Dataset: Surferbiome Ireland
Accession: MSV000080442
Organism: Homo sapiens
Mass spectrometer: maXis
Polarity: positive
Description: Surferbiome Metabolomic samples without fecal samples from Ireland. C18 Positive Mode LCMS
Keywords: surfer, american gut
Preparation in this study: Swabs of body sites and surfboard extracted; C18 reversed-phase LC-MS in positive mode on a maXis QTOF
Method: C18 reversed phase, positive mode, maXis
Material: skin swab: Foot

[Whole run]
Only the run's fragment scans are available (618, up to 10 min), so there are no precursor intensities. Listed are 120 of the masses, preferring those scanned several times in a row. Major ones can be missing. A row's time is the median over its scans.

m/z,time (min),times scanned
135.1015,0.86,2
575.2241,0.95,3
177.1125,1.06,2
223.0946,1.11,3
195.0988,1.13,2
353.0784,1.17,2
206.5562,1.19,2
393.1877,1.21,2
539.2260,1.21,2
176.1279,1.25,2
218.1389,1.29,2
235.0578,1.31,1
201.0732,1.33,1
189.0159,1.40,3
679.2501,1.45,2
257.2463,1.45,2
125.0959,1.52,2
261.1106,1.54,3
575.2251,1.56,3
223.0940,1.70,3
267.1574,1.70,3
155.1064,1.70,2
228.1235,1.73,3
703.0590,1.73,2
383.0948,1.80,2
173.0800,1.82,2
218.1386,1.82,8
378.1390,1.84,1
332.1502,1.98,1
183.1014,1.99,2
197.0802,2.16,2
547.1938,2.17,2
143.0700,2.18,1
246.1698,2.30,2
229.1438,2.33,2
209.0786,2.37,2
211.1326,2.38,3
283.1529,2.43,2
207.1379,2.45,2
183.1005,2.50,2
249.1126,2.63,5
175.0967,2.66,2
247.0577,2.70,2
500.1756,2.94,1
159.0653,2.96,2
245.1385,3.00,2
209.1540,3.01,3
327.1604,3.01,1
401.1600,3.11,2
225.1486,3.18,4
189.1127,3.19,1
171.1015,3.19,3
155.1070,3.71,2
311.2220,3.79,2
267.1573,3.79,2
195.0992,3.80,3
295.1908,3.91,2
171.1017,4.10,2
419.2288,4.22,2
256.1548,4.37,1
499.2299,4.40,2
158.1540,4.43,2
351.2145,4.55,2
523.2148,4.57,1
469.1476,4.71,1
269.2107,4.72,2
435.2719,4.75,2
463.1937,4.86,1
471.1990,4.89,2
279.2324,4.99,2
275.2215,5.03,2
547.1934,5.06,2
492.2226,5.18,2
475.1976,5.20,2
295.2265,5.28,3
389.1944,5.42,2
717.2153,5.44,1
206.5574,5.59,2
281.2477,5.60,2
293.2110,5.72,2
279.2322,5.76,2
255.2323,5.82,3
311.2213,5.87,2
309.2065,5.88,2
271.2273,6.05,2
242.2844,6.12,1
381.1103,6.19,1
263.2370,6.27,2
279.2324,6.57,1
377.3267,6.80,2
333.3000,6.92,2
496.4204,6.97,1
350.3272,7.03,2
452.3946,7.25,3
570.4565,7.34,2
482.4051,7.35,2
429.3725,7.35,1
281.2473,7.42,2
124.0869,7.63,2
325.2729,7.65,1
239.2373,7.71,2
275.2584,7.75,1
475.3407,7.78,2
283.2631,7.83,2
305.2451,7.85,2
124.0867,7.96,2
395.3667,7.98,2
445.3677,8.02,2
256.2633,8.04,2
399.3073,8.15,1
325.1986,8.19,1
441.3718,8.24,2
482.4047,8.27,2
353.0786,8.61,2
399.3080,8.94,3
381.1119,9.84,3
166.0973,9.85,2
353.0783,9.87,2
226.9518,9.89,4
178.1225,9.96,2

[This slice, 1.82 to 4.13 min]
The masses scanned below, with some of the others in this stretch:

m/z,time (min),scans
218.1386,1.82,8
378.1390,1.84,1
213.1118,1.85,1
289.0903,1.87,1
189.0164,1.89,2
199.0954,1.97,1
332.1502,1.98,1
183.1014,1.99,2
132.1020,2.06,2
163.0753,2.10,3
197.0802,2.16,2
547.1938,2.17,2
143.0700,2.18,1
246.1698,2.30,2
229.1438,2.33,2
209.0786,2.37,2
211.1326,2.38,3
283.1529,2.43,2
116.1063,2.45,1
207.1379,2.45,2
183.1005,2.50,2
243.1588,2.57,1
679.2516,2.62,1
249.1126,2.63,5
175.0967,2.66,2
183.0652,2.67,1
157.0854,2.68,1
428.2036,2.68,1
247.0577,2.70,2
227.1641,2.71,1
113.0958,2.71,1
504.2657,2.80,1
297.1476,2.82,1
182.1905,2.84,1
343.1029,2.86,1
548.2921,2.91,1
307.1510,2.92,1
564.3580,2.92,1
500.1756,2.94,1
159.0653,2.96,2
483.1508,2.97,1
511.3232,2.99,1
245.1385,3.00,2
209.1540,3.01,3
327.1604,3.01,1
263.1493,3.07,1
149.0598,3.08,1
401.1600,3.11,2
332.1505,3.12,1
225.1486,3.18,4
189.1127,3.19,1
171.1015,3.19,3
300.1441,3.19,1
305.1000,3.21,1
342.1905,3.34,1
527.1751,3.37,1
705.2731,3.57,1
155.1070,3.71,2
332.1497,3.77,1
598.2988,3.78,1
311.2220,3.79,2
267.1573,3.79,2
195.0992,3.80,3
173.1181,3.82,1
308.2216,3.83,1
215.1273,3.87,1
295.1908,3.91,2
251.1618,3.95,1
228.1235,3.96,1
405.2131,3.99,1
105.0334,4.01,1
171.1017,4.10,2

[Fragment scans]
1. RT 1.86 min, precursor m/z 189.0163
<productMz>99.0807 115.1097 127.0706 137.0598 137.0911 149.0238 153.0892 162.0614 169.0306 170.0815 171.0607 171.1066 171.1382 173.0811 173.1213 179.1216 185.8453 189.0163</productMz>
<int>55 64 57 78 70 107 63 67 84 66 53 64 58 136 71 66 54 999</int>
Not annotated.

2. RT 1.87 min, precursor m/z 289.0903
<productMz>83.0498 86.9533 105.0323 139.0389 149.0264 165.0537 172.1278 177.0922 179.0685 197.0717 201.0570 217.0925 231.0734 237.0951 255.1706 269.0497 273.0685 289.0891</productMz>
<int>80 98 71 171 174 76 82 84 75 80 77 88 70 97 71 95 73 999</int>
Low-mass fragments fit 83.0498 C5H7O+.

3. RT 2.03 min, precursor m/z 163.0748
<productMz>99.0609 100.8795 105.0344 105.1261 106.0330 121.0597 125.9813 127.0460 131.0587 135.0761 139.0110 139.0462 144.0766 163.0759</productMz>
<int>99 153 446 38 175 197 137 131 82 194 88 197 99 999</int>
Ion formula probably C10H11O2+. This scan alone may not settle the call.

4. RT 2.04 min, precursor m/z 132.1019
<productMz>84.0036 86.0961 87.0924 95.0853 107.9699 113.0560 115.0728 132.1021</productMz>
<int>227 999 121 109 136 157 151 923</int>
Ion C6H14NO2+, likely [M+H]+ of C6H13NO2; structure open. This scan alone may not settle the call. (p = 0.91).
Peak assignments:
86.0961 C5H12N+ loss of CH2O2
132.1021 C6H14NO2+ (precursor)
Ranked candidates for C6H13NO2 [M+H]+:
Leucine, CC(C)CC(N)C(=O)O 0.24
Isoleucine, CCC(C)C(N)C(=O)O 0.03
something else 0.73

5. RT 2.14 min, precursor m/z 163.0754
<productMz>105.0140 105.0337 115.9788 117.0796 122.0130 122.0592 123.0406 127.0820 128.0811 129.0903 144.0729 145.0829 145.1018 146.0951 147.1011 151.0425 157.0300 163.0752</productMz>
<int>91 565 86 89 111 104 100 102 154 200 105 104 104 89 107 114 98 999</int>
Ion formula probably C10H11O2+. Possibly formed in the source.

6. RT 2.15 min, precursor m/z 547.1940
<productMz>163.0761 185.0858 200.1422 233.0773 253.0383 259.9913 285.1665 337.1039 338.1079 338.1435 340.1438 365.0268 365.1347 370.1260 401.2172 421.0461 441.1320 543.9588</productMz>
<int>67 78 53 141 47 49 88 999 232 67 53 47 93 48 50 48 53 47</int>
Ranked ion formulas (unconfirmed): C26H31N2O11+ 0.13.

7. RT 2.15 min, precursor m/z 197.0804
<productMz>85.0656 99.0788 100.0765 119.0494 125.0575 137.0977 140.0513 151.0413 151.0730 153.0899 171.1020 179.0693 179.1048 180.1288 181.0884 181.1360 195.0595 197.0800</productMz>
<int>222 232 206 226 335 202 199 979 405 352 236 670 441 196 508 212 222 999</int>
Ion formula probably C10H13O4+. Much of the strong signal is not assigned to this ion.

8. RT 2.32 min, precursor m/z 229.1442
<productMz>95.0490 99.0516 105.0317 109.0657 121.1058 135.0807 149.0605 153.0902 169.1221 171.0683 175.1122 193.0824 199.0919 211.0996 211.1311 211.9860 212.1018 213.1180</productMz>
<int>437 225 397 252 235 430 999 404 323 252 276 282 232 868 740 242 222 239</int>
Ion formula probably C12H21O4+. Much of the strong signal is not assigned to this ion.

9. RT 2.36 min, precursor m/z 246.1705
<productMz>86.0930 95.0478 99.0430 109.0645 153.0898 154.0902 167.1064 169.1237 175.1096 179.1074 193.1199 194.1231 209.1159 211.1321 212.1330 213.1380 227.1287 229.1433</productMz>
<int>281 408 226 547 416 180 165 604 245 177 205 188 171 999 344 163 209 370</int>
Ion formula C12H24NO4+; adduct and structure open.

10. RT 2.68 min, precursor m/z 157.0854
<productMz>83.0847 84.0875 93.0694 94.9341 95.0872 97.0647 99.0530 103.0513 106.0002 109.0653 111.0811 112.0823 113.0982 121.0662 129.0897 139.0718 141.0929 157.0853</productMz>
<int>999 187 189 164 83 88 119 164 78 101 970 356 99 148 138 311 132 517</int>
Ion formula C8H13O3+; adduct and structure open. This scan alone may not settle the call. (p = 0.97).
Peak assignments:
83.0847 C6H11+ loss of C2H2O3
93.0694 C7H9+ loss of CH2O2 + H2O
97.0647 C6H9O+ loss of C2H4O2
109.0653 C7H9O+ loss of CH4O2
111.0811 C7H11O+ loss of CH2O2
157.0853 C8H13O3+ (precursor)
Ranked candidates:
Suberic acid, O=C(O)CCCCCCC(=O)O as [M+H-H2O]+ 0.12
3,3,5-trimethyloxane-2,6-dione, CC1CC(C)(C)C(=O)OC1=O as [M+H]+ 0.06
3,3,5,5-tetramethyloxolane-2,4-dione, CC1(C)OC(=O)C(C)(C)C1=O as [M+H]+ 0.04
something else 0.78

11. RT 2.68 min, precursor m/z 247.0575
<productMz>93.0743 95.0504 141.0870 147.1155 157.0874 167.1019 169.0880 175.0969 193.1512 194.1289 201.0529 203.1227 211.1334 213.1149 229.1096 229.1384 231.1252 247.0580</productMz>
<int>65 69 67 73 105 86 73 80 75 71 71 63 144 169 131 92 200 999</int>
Unknown.

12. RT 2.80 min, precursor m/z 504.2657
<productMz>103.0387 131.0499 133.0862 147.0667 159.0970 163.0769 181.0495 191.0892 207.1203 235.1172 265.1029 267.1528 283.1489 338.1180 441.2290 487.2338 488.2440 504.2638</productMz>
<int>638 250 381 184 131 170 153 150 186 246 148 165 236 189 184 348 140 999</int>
Low-mass fragments fit 133.0862 C6H13O3+, 103.0387 C4H7O3+. Possible markers: 133.0862 (polyethylene glycol unit).

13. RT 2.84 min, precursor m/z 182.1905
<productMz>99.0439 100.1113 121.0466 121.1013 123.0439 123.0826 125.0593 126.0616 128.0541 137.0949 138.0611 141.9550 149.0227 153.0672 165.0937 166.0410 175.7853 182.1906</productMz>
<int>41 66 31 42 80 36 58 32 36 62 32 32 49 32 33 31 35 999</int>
Ion formula probably C12H24N+.

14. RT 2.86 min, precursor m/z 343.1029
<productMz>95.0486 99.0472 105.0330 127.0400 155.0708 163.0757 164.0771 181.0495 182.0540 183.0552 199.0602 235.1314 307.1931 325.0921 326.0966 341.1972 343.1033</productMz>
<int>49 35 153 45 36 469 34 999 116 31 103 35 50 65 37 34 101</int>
Ion formula C15H19O9+; adduct and structure open. (p = 0.99).
Peak assignments:
95.0486 C6H7O+
105.0330 C7H5O+
127.0400 C6H7O3+
163.0757 C10H11O2+ loss of C5H8O7
181.0495 C9H9O4+ loss of C6H10O5
199.0602 C9H11O5+ loss of C6H8O4
325.0921 C15H17O8+ loss of H2O
343.1033 C15H19O9+ (precursor)

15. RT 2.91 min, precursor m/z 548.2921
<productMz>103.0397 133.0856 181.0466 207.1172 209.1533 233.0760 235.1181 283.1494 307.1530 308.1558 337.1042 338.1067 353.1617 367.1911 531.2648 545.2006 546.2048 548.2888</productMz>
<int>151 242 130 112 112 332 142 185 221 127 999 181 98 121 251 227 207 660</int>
Precursor loses NH3 to 531.2648. Low-mass fragments fit 103.0397 C4H7O3+.

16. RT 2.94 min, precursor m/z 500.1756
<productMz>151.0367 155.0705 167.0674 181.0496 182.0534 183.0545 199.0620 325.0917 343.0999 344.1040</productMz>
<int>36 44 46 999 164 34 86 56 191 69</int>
Ion C22H30NO12+, likely [M+NH4]+ of C22H26O12; structure open. (p = 0.95).
Peak assignments:
155.0705 C8H11O3+
181.0496 C9H9O4+
325.0917 C15H17O8+ loss of C7H13NO4
Ranked candidates for C22H26O12 [M+NH4]+:
4-Hydroxy-2-methoxyphenol 1-O-(6-O-syringoyl)glucoside, COc1cc(O)ccc1OC1OC(COC(=O)c2cc(OC)c(O)c(OC)c2)C(O)C(O)C1O 0.23
COc1cc(OC2OC(COC(=O)c3cc(OC)c(O)c(OC)c3)C(O)C(O)C2O)ccc1O 0.12
something else 0.65

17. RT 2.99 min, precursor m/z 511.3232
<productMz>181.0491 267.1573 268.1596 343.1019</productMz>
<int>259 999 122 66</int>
Ion formula C26H48NaO8+; adduct and structure open. (p = 0.98).
Peak assignments:
181.0491 C9H9O4+

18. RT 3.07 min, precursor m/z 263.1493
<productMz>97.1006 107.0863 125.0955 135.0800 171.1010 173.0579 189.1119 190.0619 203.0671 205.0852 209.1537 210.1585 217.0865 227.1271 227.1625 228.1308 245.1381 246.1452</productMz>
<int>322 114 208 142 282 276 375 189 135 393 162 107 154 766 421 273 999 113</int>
Ion C12H23O6+, likely [M+H]+ of C12H22O6; structure open. (p = 0.91).
Peak assignments:
97.1006 C7H13+ loss of C5H10O6
107.0863 C8H11+
125.0955 C8H13O+ loss of C4H10O5
135.0800 C9H11O+
171.1010 C9H15O3+ loss of C3H8O3
189.1119 C9H17O4+ loss of C3H6O2
227.1271 C12H19O4+ loss of 2 H2O
245.1381 C12H21O5+ loss of H2O

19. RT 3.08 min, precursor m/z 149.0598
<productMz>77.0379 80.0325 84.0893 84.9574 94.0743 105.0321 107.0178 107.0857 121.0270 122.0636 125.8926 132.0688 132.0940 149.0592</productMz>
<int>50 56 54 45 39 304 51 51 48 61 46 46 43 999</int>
Ion C9H9O2+, likely [M+H]+ of C9H8O2; structure open.

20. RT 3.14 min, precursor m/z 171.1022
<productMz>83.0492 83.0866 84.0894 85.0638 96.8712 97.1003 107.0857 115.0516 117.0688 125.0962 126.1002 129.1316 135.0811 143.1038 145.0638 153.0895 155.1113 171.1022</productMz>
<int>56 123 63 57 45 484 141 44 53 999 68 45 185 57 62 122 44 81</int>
Ion formula C9H15O3+; adduct and structure open. (p = 0.98).
Peak assignments:
83.0492 C5H7O+ loss of C4H8O2
85.0638 C5H9O+ loss of C4H6O2
97.1003 C7H13+ loss of C2H2O3
107.0857 C8H11+ loss of CH2O2 + H2O
125.0962 C8H13O+ loss of CH2O2
135.0811 C9H11O+ loss of 2 H2O
171.1022 C9H15O3+ (precursor)
Ranked candidates for C9H14O3 [M+H]+:
3-butyl-3-methyloxolane-2,5-dione, CCCCC1(C)CC(=O)OC1=O 0.05
3,3,4,4-tetramethyloxane-2,6-dione, CC1(C)CC(=O)OC(=O)C1(C)C 0.05
3-methyl-3-propyloxane-2,6-dione, CCCC1(C)CCC(=O)OC1=O 0.03
something else 0.87

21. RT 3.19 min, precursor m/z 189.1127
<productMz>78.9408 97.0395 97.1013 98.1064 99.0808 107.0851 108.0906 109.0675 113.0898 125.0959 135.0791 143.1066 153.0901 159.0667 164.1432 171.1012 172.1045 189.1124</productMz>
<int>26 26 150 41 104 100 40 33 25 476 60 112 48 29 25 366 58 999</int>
[M+H]+ of C9H16O4. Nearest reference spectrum Azelaic acid, O=C(O)CCCCCCCC(=O)O; the fit is partial, so an isomer is as likely.
Peak assignments:
97.1013 C7H13+ loss of C2H4O4
107.0851 C8H11+
125.0959 C8H13O+ loss of CH2O2 + H2O
143.1066 C8H15O2+ loss of CH2O2
153.0901 C9H13O2+ loss of 2 H2O
171.1012 C9H15O3+ loss of H2O
189.1124 C9H17O4+ (precursor)

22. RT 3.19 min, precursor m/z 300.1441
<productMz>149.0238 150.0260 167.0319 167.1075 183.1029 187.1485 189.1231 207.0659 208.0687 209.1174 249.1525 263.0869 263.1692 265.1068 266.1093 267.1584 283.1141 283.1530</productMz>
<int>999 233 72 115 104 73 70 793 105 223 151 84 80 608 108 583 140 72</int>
Ion formula C14H22NO6+; adduct and structure open. (p = 0.90).
Peak assignments:
149.0238 C8H5O3+
167.1075 C10H15O2+ loss of C4H7NO4
207.0659 C11H11O4+
209.1174 C12H17O3+ loss of C2H5NO3
265.1068 C14H17O5+ loss of H2O + NH3

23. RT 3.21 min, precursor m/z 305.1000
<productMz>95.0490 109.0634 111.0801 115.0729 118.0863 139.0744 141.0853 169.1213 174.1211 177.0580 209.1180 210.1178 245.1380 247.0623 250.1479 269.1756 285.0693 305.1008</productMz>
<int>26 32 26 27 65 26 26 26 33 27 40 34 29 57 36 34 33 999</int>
Ion formula probably C14H18NaO6+.

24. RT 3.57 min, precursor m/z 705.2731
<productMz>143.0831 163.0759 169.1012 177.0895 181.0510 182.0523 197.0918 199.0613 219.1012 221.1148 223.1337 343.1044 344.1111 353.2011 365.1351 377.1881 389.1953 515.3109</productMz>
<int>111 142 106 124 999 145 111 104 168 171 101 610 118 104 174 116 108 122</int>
Low-mass fragments fit 169.1012 C13H13+.

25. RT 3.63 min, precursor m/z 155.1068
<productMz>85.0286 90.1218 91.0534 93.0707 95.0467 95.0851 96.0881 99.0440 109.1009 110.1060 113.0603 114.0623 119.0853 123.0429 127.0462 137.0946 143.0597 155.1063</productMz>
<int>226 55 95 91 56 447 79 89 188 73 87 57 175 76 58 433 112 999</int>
Ion formula C9H15O2+; adduct and structure open. (p = 1.00).
Peak assignments:
85.0286 C4H5O2+ loss of C5H10
91.0534 C7H7+
93.0707 C7H9+ loss of C2H6O2
95.0851 C7H11+ loss of C2H4O2
99.0440 C5H7O2+ loss of C4H8
109.1009 C8H13+ loss of CH2O2
113.0603 C6H9O2+ loss of C3H6
119.0853 C9H11+ loss of 2 H2O
155.1063 C9H15O2+ (precursor)
Ranked candidates for C9H14O2 [M+H]+:
Octahydrocoumarin, trans-(-)-, O=C1CCC2CCCCC2O1 0.09
5-pentyl-3H-furan-2-one, CCCCCC1=CCC(=O)O1 0.06
5-pent-4-enyloxolan-2-one, C=CCCCC1CCC(=O)O1 0.04
something else 0.81

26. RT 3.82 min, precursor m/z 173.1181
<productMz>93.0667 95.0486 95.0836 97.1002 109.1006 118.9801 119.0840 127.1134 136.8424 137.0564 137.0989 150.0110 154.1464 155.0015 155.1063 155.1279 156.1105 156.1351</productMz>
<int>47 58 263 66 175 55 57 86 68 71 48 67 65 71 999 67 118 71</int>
Ion C9H17O3+, likely [M+H]+ of C9H16O3; structure open. This scan alone may not settle the call. (p = 0.89).
Peak assignments:
95.0486 C6H7O+
97.1002 C7H13+ loss of C2H4O3
109.1006 C8H13+ loss of CH2O2 + H2O
155.1063 C9H15O2+ loss of H2O
Ranked candidates for C9H16O3 [M+H]+:
Hexacyclonate, O=C(O)CC1(CO)CCCCC1 0.20
6-(2-hydroxybutyl)oxan-2-one, CCC(O)CC1CCCC(=O)O1 0.07
FA 9:1+1O, O=CCCCCCCCC(=O)O 0.07
8-oxo-nonanoic acid, CC(=O)CCCCCCC(=O)O 0.06
something else 0.60

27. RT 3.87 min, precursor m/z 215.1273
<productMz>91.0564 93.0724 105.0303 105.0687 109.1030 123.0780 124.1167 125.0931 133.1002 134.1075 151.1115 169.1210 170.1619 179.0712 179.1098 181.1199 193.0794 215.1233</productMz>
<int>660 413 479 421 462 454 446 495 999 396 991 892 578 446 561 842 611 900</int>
Precursor loses CH2O2 to 169.1210, CH2O2 + H2O to 151.1115.

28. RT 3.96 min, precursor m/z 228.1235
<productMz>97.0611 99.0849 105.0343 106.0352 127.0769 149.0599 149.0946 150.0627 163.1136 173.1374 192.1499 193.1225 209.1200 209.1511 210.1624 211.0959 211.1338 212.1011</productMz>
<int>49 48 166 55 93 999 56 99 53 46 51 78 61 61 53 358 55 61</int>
Ion formula probably C11H18NO4+. This scan alone may not settle the call. (p = 0.79).
Peak assignments:
105.0343 C7H5O+
149.0599 C9H9O2+
211.0959 C11H15O4+ loss of NH3

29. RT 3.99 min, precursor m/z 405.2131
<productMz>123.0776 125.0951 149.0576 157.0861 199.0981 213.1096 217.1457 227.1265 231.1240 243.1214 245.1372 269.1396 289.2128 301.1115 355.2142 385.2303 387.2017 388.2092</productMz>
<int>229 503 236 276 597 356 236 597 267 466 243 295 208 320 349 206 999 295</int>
Ion formula C19H33O9+; adduct and structure open. This scan alone may not settle the call.

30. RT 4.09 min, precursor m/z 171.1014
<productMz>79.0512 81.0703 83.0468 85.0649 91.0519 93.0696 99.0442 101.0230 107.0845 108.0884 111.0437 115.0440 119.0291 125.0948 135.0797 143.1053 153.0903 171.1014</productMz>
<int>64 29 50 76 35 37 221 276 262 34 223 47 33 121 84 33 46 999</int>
Ion formula C9H15O3+; adduct and structure open. (p = 1.00).
Peak assignments:
81.0703 C6H9+ loss of C3H6O3
85.0649 C5H9O+ loss of C4H6O2
93.0696 C7H9+ loss of C2H6O3
99.0442 C5H7O2+ loss of C4H8O
101.0230 C4H5O3+ loss of C5H10
107.0845 C8H11+ loss of CH2O2 + H2O
111.0437 C6H7O2+ loss of C3H8O
135.0797 C9H11O+ loss of 2 H2O
153.0903 C9H13O2+ loss of H2O
171.1014 C9H15O3+ (precursor)

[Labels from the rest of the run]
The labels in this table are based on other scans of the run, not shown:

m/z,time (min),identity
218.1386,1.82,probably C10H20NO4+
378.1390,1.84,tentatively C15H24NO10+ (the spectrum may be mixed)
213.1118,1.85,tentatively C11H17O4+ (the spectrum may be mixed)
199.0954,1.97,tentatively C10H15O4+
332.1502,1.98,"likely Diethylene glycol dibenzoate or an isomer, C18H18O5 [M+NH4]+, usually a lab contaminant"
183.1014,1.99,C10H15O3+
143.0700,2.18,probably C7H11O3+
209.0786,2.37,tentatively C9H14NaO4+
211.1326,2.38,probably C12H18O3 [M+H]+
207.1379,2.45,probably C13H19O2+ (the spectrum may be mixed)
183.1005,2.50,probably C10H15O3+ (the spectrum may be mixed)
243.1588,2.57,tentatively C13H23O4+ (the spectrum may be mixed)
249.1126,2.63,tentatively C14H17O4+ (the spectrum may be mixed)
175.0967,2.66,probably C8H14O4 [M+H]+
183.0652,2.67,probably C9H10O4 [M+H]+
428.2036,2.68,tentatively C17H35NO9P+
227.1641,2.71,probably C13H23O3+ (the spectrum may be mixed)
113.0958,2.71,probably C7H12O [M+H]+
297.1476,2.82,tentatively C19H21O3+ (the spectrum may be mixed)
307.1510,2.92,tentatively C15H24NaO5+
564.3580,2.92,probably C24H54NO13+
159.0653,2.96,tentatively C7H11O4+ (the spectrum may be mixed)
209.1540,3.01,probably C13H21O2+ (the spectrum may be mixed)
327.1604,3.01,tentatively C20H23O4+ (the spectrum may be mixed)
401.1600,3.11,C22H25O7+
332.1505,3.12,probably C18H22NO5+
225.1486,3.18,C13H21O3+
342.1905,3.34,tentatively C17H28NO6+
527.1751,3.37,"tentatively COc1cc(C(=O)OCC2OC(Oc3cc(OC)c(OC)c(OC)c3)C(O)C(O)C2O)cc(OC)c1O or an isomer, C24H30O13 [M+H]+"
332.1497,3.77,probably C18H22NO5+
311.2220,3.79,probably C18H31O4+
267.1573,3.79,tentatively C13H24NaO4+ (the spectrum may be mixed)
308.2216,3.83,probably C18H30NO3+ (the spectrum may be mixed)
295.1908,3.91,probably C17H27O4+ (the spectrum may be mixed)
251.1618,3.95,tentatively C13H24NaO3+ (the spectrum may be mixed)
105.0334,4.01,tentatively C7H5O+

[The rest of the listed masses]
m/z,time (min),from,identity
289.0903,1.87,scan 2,unassigned
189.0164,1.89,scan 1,unassigned
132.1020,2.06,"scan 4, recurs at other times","probably C6H13NO2 [M+H]+ (perhaps background, or a peak's tail)"
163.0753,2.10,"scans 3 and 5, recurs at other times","tentatively C10H11O2+ (perhaps background, or a peak's tail)"
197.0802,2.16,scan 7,tentatively C10H13O4+ (the spectrum may be mixed)
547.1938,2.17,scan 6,unassigned
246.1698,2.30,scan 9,probably C12H24NO4+
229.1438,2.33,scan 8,tentatively C12H21O4+ (the spectrum may be mixed)
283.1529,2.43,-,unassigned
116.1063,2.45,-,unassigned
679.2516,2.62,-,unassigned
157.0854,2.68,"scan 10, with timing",probably [M+H-H2O]+ of the molecule that gives 175.0967 (C8H14O4)
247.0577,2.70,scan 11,unassigned
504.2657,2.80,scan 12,unassigned
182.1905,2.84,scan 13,tentatively C12H24N+
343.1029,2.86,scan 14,C15H19O9+
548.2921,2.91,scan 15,unassigned
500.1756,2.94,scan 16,probably C22H26O12 [M+NH4]+
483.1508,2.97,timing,probably [M+H]+ of the molecule that gives 500.1756 (C22H26O12)
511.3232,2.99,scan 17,C26H48NaO8+
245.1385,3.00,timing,probably [M+H-H2O]+ of the molecule that gives 263.1493 (C12H22O6)
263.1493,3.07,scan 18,probably C12H22O6 [M+H]+
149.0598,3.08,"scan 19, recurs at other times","probably C9H8O2 [M+H]+ (perhaps background, or a peak's tail)"
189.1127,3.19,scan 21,"tentatively Azelaic acid or an isomer, C9H16O4 [M+H]+"
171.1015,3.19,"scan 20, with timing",probably [M+H-H2O]+ of the molecule that gives 189.1127 (tentatively Azelaic acid or an isomer)
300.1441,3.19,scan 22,C14H22NO6+
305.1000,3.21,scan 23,tentatively C14H18NaO6+
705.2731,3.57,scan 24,unassigned
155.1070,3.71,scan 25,C9H15O2+
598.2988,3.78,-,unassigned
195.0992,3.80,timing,probably [M+Na]+ of the molecule that gives 173.1181 (C9H16O3)
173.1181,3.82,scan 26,probably C9H16O3 [M+H]+
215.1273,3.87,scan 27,unassigned
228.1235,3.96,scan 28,tentatively C11H18NO4+
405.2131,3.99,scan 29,probably C19H33O9+
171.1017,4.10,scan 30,C9H15O3+

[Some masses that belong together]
- At 2.66 min, 2 masses probably come from one molecule, C8H14O4: 175.0967 [M+H]+ and 157.0854 [M+H-H2O]+.
- At 2.94 min, 2 masses probably come from one molecule, C22H26O12: 500.1756 [M+NH4]+ and 483.1508 [M+H]+.
- At 3.07 min, 2 masses probably come from one molecule, C12H22O6: 263.1493 [M+H]+ and 245.1385 [M+H-H2O]+.
- At 3.19 min, 2 masses probably come from one molecule, tentatively Azelaic acid or an isomer (C9H16O4): 189.1127 [M+H]+ and 171.1015 [M+H-H2O]+.
- At 3.82 min, 2 masses probably come from one molecule, C9H16O3: 173.1181 [M+H]+ and 195.0992 [M+Na]+.